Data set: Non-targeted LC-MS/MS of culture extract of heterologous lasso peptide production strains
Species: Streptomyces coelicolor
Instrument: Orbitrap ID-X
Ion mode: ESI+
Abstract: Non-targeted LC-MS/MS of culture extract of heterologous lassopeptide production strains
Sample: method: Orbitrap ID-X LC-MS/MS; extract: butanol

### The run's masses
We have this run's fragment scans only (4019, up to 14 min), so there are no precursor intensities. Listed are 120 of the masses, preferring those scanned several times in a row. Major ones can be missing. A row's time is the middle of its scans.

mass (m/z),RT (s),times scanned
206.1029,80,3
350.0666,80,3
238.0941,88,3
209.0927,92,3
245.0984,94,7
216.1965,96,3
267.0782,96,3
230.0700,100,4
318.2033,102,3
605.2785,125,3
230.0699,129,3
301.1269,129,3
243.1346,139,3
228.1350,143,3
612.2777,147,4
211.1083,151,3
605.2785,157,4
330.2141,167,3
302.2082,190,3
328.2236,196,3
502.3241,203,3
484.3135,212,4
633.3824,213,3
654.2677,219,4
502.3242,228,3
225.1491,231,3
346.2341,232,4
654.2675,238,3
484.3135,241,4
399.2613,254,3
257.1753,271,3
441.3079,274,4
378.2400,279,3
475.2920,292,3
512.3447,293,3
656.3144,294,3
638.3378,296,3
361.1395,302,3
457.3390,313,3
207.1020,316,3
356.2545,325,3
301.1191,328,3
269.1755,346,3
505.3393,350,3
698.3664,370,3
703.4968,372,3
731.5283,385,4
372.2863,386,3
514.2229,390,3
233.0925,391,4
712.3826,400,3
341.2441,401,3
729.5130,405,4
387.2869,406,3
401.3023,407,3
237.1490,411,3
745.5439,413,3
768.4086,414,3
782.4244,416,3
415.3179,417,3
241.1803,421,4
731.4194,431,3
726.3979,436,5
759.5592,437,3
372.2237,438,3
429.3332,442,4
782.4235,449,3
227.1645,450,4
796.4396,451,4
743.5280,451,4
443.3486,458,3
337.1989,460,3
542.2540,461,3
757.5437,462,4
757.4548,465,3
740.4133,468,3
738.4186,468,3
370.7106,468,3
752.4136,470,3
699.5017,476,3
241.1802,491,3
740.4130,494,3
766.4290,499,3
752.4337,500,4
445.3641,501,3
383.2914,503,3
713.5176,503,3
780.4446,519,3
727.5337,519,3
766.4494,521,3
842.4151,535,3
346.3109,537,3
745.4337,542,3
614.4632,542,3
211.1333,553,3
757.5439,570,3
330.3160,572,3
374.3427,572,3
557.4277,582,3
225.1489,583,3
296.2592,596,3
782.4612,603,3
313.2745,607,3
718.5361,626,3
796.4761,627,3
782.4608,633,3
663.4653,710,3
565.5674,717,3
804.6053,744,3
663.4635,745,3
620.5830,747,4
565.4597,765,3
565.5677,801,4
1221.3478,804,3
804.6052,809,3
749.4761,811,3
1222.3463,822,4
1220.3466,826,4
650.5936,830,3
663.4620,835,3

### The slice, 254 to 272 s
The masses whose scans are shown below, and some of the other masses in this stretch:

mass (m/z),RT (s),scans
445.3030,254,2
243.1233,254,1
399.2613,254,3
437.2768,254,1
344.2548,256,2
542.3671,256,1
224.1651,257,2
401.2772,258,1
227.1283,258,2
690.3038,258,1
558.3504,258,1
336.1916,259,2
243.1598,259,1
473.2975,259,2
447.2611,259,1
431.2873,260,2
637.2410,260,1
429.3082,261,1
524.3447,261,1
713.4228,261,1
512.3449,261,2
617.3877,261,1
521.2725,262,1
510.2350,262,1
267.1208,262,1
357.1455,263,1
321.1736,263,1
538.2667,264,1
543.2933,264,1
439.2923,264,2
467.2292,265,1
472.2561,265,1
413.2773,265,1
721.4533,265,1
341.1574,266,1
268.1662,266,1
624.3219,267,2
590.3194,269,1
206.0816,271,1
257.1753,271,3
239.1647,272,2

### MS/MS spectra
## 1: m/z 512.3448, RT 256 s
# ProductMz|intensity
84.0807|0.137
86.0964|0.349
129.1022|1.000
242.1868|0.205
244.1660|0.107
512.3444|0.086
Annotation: The ion is C25H46N5O6+.
Peak assignments: 84.0807 C5H10N+; 86.0964 C5H12N+; 129.1022 C6H13N2O+; 242.1868 C12H24N3O2+; 244.1660 C11H22N3O3+; 512.3444 C25H46N5O6+ precursor

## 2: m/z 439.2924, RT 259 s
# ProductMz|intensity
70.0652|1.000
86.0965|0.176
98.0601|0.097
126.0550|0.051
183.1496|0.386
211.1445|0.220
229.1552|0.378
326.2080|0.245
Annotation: C22H39N4O5+; most likely C22H38N4O5 as [M+H]+. No structure assigned.
Peak assignments: 70.0652 C4H8N+; 86.0965 C5H12N+; 98.0601 C5H8NO+; 126.0550 C6H8NO2+; 183.1496 C10H19N2O+; 211.1445 C11H19N2O2+; 229.1552 C11H21N2O3+; 326.2080 C16H28N3O4+
Possible structures for C22H38N4O5 [M+H]+ (probability): CC(C)CC(N)C(=O)N1CCCC1C(=O)N1CCCC1C(=O)NC(CC(C)C)C(=O)O: 0.04; CCC(C)C(NC(=O)C1CCCN1C(=O)C1CCCN1C(=O)C(N)CC(C)C)C(=O)O (in silico): 0.04; CCC(C)C(N)C(=O)N1CCCC1C(=O)N1CCCC1C(=O)NC(C(=O)O)C(C)CC (in silico): 0.03; CCC(C)C(N)C(=O)N1CCCC1C(=O)N1CCCC1C(=O)NC(CC(C)C)C(=O)O (in silico): 0.03; something else: 0.86

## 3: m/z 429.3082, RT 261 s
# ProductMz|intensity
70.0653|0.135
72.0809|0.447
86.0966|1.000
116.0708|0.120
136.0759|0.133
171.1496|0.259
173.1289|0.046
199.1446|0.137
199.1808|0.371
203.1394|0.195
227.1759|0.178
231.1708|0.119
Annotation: C21H41N4O5+; most likely C21H40N4O5 as [M+H]+. No structure assigned.
Peak assignments: 70.0653 C4H8N+; 72.0809 C4H10N+; 86.0966 C5H12N+; 116.0708 C5H10NO2+; 136.0759 C8H10NO+; 171.1496 C9H19N2O+; 173.1289 C8H17N2O2+; 199.1446 C10H19N2O2+; 199.1808 C11H23N2O+; 203.1394 C9H19N2O3+; 227.1759 C12H23N2O2+; 231.1708 C11H23N2O3+

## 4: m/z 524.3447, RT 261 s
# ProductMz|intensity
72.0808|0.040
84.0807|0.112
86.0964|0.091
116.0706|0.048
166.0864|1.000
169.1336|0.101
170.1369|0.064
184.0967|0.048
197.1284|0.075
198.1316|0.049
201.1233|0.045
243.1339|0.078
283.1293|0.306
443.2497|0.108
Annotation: C26H46N5O6+; most likely C26H45N5O6 as [M+H]+. No structure assigned.
Peak assignments: 72.0808 C4H10N+; 84.0807 C5H10N+; 86.0964 C5H12N+; 116.0706 C5H10NO2+; 166.0864 C9H12NO2+; 169.1336 C9H17N2O+; 184.0967 C9H14NO3+; 197.1284 C10H17N2O2+; 201.1233 C9H17N2O3+; 243.1339 C11H19N2O4+; 283.1293 C13H19N2O5+

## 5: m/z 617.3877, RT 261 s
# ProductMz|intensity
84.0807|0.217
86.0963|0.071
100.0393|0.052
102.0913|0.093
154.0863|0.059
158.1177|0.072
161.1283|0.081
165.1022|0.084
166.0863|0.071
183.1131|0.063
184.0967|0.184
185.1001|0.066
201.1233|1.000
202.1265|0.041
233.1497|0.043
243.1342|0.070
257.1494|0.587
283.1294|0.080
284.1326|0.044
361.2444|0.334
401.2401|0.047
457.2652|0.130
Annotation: C28H53N6O9+; most likely C28H52N6O9 as [M+H]+. No structure assigned.
Peak assignments: 84.0807 C5H10N+; 86.0963 C5H12N+; 100.0393 C4H6NO2+; 102.0913 C5H12NO+; 154.0863 C8H12NO2+; 158.1177 C8H16NO2+; 161.1283 C7H17N2O2+; 165.1022 C9H13N2O+; 166.0863 C9H12NO2+; 183.1131 C9H15N2O2+; 184.0967 C9H14NO3+; 201.1233 C9H17N2O3+; 233.1497 C10H21N2O4+; 243.1342 C11H19N2O4+; 257.1494 C12H21N2O4+; 361.2444 C16H33N4O5+; 401.2401 C18H33N4O6+; 457.2652 C21H37N4O7+

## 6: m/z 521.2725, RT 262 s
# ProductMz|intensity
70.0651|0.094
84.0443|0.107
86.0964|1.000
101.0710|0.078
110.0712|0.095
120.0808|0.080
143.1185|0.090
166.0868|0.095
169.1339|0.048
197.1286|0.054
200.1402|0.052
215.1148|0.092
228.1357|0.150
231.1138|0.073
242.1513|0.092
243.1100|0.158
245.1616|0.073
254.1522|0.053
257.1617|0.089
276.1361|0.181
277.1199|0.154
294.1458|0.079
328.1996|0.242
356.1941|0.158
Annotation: Tentative formulas, best first: C24H37N6O7+, score 0.08. Fragments with one fitting formula: 166.0868 C9H12NO2+, 143.1185 C7H15N2O+, 120.0808 C8H10N+, 110.0712 C5H8N3+, 101.0710 C4H9N2O+, 86.0964 C5H12N+, 84.0443 C4H6NO+, 70.0651 C4H8N+. Commonly read as 86.0964 (leucine or isoleucine immonium), though other structures fit.

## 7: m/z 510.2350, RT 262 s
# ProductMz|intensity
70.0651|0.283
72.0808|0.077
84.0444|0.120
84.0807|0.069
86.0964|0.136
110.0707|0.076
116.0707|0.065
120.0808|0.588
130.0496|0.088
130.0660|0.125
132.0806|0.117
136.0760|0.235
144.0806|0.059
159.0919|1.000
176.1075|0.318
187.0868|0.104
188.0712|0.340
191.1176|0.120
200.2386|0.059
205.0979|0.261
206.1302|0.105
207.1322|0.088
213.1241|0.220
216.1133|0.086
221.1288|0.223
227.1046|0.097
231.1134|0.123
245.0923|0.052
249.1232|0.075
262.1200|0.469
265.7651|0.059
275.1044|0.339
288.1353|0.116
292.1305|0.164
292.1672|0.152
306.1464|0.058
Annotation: Tentative composition C26H32N5O6+.
Peak assignments: 70.0651 C4H8N+; 72.0808 C4H10N+; 84.0444 C4H6NO+; 84.0807 C5H10N+; 86.0964 C5H12N+; 110.0707 C5H8N3+; 116.0707 C5H10NO2+; 120.0808 C8H10N+; 130.0496 C5H8NO3+; 130.0660 C9H8N+; 132.0806 C9H10N+; 136.0760 C8H10NO+; 144.0806 C10H10N+; 159.0919 C10H11N2+; 176.1075 C11H14NO+; 187.0868 C11H11N2O+; 188.0712 C11H10NO2+; 191.1176 C11H15N2O+; 205.0979 C11H13N2O2+; 206.1302 C13H18O2+•; 213.1241 C10H17N2O3+; 216.1133 C12H14N3O+; 221.1288 C12H17N2O2+; 231.1134 C13H15N2O2+; 245.0923 C13H13N2O3+; 249.1232 C13H17N2O3+; 262.1200 C15H18O4+•; 275.1044 C17H13N3O+•; 288.1353 C15H18N3O3+

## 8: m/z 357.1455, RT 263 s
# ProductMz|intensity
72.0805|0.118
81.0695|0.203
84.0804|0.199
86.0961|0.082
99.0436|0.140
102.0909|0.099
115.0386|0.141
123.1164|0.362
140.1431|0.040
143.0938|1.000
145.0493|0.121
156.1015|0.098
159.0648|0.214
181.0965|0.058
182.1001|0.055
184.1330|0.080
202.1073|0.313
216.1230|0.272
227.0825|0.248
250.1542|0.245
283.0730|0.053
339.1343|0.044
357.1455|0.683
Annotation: Tentative composition C19H21N2O5+.
Peak assignments: 72.0805 C4H10N+; 81.0695 C6H9+; 84.0804 C5H10N+; 86.0961 C5H12N+; 99.0436 C5H7O2+; 102.0909 C5H12NO+; 115.0386 C5H7O3+; 123.1164 C9H15+; 145.0493 C6H9O4+; 156.1015 C8H14NO2+; 159.0648 C7H11O4+; 181.0965 C9H13N2O2+; 202.1073 C9H16NO4+; 227.0825 C13H11N2O2+; 339.1343 C19H19N2O4+; 357.1455 C19H21N2O5+ precursor

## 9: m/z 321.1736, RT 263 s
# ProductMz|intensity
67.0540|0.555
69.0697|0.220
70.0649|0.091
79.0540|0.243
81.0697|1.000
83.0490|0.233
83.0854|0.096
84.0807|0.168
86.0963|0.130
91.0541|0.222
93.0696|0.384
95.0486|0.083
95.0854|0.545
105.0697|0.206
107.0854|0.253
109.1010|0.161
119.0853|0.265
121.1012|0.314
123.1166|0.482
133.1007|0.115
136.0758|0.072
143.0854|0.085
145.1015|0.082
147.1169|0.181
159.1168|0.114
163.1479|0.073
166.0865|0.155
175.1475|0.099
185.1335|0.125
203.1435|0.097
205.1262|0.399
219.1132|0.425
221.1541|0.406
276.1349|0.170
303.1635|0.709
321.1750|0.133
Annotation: Tentative formulas, best first: C18H26ClN2O+, score 0.52. The first would be C18H25ClN2O as [M+H]+. If C18H26ClN2O+: assigned ions: 303.1635 C18H24ClN2+, 203.1435 C14H19O+, 185.1335 C14H17+, 175.1475 C13H19+, 163.1479 C12H19+, 159.1168 C12H15+, 147.1169 C11H15+, 145.1015 C11H13+, 143.0854 C11H11+, 136.0758 C8H10NO+, 133.1007 C10H13+, 123.1166 C9H15+, 121.1012 C9H13+, 119.0853 C9H11+, 109.1010 C8H13+, 107.0854 C8H11+, 105.0697 C8H9+, 95.0854 C7H11+, 95.0486 C6H7O+, 93.0696 C7H9+, 91.0541 C7H7+, 86.0963 C5H12N+, 84.0807 C5H10N+, 83.0854 C6H11+, 83.0490 C5H7O+, 81.0697 C6H9+, 79.0540 C6H7+, 70.0649 C4H8N+, 69.0697 C5H9+, 67.0540 C5H7+. Mass differences fit H2O to 303.1635.

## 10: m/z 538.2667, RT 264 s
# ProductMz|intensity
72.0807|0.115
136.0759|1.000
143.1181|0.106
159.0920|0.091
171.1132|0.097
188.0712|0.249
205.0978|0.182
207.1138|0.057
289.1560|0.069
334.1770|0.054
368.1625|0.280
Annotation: C28H36N5O6+; most likely C28H35N5O6 as [M+H]+. No structure assigned. Likely class: Polypeptides.
Peak assignments: 72.0807 C4H10N+; 136.0759 C8H10NO+; 143.1181 C7H15N2O+; 159.0920 C10H11N2+; 171.1132 C8H15N2O2+; 188.0712 C11H10NO2+; 205.0978 C11H13N2O2+; 207.1138 C11H15N2O2+; 289.1560 C16H21N2O3+; 334.1770 C17H24N3O4+; 368.1625 C22H24O5+•

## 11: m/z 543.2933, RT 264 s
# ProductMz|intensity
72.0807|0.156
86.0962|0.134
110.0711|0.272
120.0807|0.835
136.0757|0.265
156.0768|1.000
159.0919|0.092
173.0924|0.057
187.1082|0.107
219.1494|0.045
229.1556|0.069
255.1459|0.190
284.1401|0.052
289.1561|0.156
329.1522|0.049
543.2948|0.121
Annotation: Tentative composition C27H39N6O6+.
Peak assignments: 72.0807 C4H10N+; 86.0962 C5H12N+; 110.0711 C5H8N3+; 120.0807 C8H10N+; 136.0757 C8H10NO+; 156.0768 C6H10N3O2+; 159.0919 C10H11N2+; 173.0924 C7H13N2O3+; 187.1082 C8H15N2O3+; 219.1494 C13H19N2O+; 229.1556 C11H21N2O3+; 255.1459 C11H19N4O3+; 284.1401 C16H18N3O2+; 289.1561 C16H21N2O3+; 543.2948 C27H39N6O6+ precursor
Possible structures for C27H38N6O6 [M+H]+ (probability): CCC(C)C(NC=O)C(=O)NC(Cc1ccccc1)C(=O)NC(C(=O)NC(Cc1cnc[nH]1)C(=O)O)C(C)C (in silico): 0.11; something else: 0.89

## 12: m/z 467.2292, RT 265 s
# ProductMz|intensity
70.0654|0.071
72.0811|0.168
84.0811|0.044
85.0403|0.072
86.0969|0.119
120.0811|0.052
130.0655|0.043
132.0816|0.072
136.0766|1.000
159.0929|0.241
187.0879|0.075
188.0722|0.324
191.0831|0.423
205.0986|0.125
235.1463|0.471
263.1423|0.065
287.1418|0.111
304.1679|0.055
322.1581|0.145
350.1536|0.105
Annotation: Tentative composition C25H31N4O5+.
Peak assignments: 70.0654 C4H8N+; 72.0811 C4H10N+; 84.0811 C5H10N+; 85.0403 C3H5N2O+; 86.0969 C5H12N+; 120.0811 C8H10N+; 130.0655 C9H8N+; 132.0816 C9H10N+; 136.0766 C8H10NO+; 263.1423 C19H19O+; 287.1418 C19H17N3+•; 322.1581 C24H20N+; 350.1536 C23H18N4+•
Possible structures for C25H30N4O5 [M+H]+ (probability): CC(C)C(N)C(=O)NC(Cc1ccc(O)cc1)C(=O)NC(Cc1c[nH]c2ccccc12)C(=O)O: 0.14; CC(C)C(NC(=O)C(N)Cc1ccc(O)cc1)C(=O)NC(Cc1c[nH]c2ccccc12)C(=O)O: 0.13; Aspergillide E, CC(C)C(NC(=O)C(Cc1c[nH]c2ccccc12)NC(=O)C(N)Cc1ccc(O)cc1)C(=O)O: 0.13; CCCC(N)C(=O)NC(Cc1ccc(O)cc1)C(=O)NC(Cc1c[nH]c2ccccc12)C(=O)O (in silico): 0.05; CC(C)C(NC(=O)C(Cc1ccc(O)cc1)NC(=O)C(N)Cc1c[nH]c2ccccc12)C(=O)O: 0.04; something else: 0.51

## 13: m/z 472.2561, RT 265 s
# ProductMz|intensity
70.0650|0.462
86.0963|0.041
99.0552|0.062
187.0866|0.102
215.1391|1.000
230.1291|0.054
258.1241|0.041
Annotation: The ion is C24H34N5O5+. Likely class: Polypeptides.
Peak assignments: 70.0650 C4H8N+; 86.0963 C5H12N+; 99.0552 C4H7N2O+; 187.0866 C11H11N2O+; 215.1391 C10H19N2O3+; 230.1291 C13H16N3O+; 258.1241 C14H16N3O2+

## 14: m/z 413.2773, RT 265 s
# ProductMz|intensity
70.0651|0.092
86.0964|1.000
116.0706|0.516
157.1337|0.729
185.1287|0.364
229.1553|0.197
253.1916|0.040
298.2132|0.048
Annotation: Tentatively CCC(C)C(N)C(=O)NC(CC(C)C)C(=O)NC(C)C(=O)N1CCCC1C(=O)O or a related isomer (C20H36N4O5, [M+H]+).
Peak assignments: 70.0651 C4H8N+; 86.0964 C5H12N+; 116.0706 C5H10NO2+; 157.1337 C8H17N2O+; 185.1287 C9H17N2O2+; 229.1553 C11H21N2O3+; 253.1916 C14H25N2O2+; 298.2132 C15H28N3O3+

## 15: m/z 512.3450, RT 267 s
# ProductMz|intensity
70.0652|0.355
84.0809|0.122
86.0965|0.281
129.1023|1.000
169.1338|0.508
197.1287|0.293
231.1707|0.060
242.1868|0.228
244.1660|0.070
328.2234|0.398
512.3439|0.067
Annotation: C25H46N5O6+; most likely C25H45N5O6 as [M+H]+. No structure assigned.
Peak assignments: 70.0652 C4H8N+; 84.0809 C5H10N+; 86.0965 C5H12N+; 129.1023 C6H13N2O+; 169.1338 C9H17N2O+; 197.1287 C10H17N2O2+; 231.1707 C11H23N2O3+; 242.1868 C12H24N3O2+; 244.1660 C11H22N3O3+; 328.2234 C16H30N3O4+; 512.3439 C25H46N5O6+ precursor

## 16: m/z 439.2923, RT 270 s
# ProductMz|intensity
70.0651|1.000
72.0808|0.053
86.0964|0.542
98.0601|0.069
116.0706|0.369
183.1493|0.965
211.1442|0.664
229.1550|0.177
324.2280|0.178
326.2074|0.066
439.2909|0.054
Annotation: C22H39N4O5+; most likely C22H38N4O5 as [M+H]+. No structure assigned.
Peak assignments: 70.0651 C4H8N+; 72.0808 C4H10N+; 86.0964 C5H12N+; 98.0601 C5H8NO+; 116.0706 C5H10NO2+; 183.1493 C10H19N2O+; 211.1442 C11H19N2O2+; 229.1550 C11H21N2O3+; 324.2280 C17H30N3O3+; 326.2074 C16H28N3O4+; 439.2909 C22H39N4O5+ precursor
Possible structures for C22H38N4O5 [M+H]+ (probability): CC(C)CC(N)C(=O)N1CCCC1C(=O)N1CCCC1C(=O)NC(CC(C)C)C(=O)O: 0.04; CCC(C)C(NC(=O)C1CCCN1C(=O)C1CCCN1C(=O)C(N)CC(C)C)C(=O)O (in silico): 0.04; CCC(C)C(N)C(=O)N1CCCC1C(=O)N1CCCC1C(=O)NC(C(=O)O)C(C)CC (in silico): 0.03; CCC(C)C(N)C(=O)N1CCCC1C(=O)N1CCCC1C(=O)NC(CC(C)C)C(=O)O (in silico): 0.03; something else: 0.86

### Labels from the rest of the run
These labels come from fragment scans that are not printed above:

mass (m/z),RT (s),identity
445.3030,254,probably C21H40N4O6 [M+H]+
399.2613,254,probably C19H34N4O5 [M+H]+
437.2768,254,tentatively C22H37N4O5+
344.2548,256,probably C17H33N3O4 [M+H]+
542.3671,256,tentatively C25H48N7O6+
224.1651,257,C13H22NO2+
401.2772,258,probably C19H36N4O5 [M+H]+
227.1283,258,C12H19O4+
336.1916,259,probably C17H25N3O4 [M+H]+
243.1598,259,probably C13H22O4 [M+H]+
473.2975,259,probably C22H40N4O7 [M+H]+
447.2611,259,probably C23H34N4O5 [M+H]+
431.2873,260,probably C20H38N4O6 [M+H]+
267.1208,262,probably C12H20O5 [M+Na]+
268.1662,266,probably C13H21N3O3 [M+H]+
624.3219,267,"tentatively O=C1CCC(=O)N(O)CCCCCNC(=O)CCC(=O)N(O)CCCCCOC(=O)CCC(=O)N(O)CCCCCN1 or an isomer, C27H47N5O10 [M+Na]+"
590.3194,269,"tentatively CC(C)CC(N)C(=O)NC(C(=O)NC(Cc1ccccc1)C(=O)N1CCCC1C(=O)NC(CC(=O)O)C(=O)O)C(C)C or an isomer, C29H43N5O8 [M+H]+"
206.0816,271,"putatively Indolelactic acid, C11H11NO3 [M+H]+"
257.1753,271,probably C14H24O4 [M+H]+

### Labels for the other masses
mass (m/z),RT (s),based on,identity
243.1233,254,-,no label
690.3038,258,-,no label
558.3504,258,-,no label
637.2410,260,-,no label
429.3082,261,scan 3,probably C21H40N4O5 [M+H]+
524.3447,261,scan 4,probably C26H45N5O6 [M+H]+
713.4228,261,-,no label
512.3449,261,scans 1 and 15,probably C25H45N5O6 [M+H]+
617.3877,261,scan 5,probably C28H52N6O9 [M+H]+
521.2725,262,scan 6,no label
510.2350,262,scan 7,tentatively C26H32N5O6+
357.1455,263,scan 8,tentatively C19H21N2O5+
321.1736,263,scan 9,no label
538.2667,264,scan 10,probably C28H35N5O6 [M+H]+
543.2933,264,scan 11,tentatively C27H39N6O6+
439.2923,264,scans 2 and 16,probably C22H38N4O5 [M+H]+
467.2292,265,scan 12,tentatively C25H31N4O5+
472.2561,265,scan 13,C24H34N5O5+
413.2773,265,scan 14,"tentatively CCC(C)C(N)C(=O)NC(CC(C)C)C(=O)NC(C)C(=O)N1CCCC1C(=O)O or an isomer, C20H36N4O5 [M+H]+"
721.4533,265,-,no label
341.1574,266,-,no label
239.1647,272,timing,probably [M+H-H2O]+ of the molecule that gives 257.1753 (C14H24O4)

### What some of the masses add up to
- At 271 s, 2 masses probably come from one molecule, C14H24O4: 257.1753 [M+H]+ and 239.1647 [M+H-H2O]+.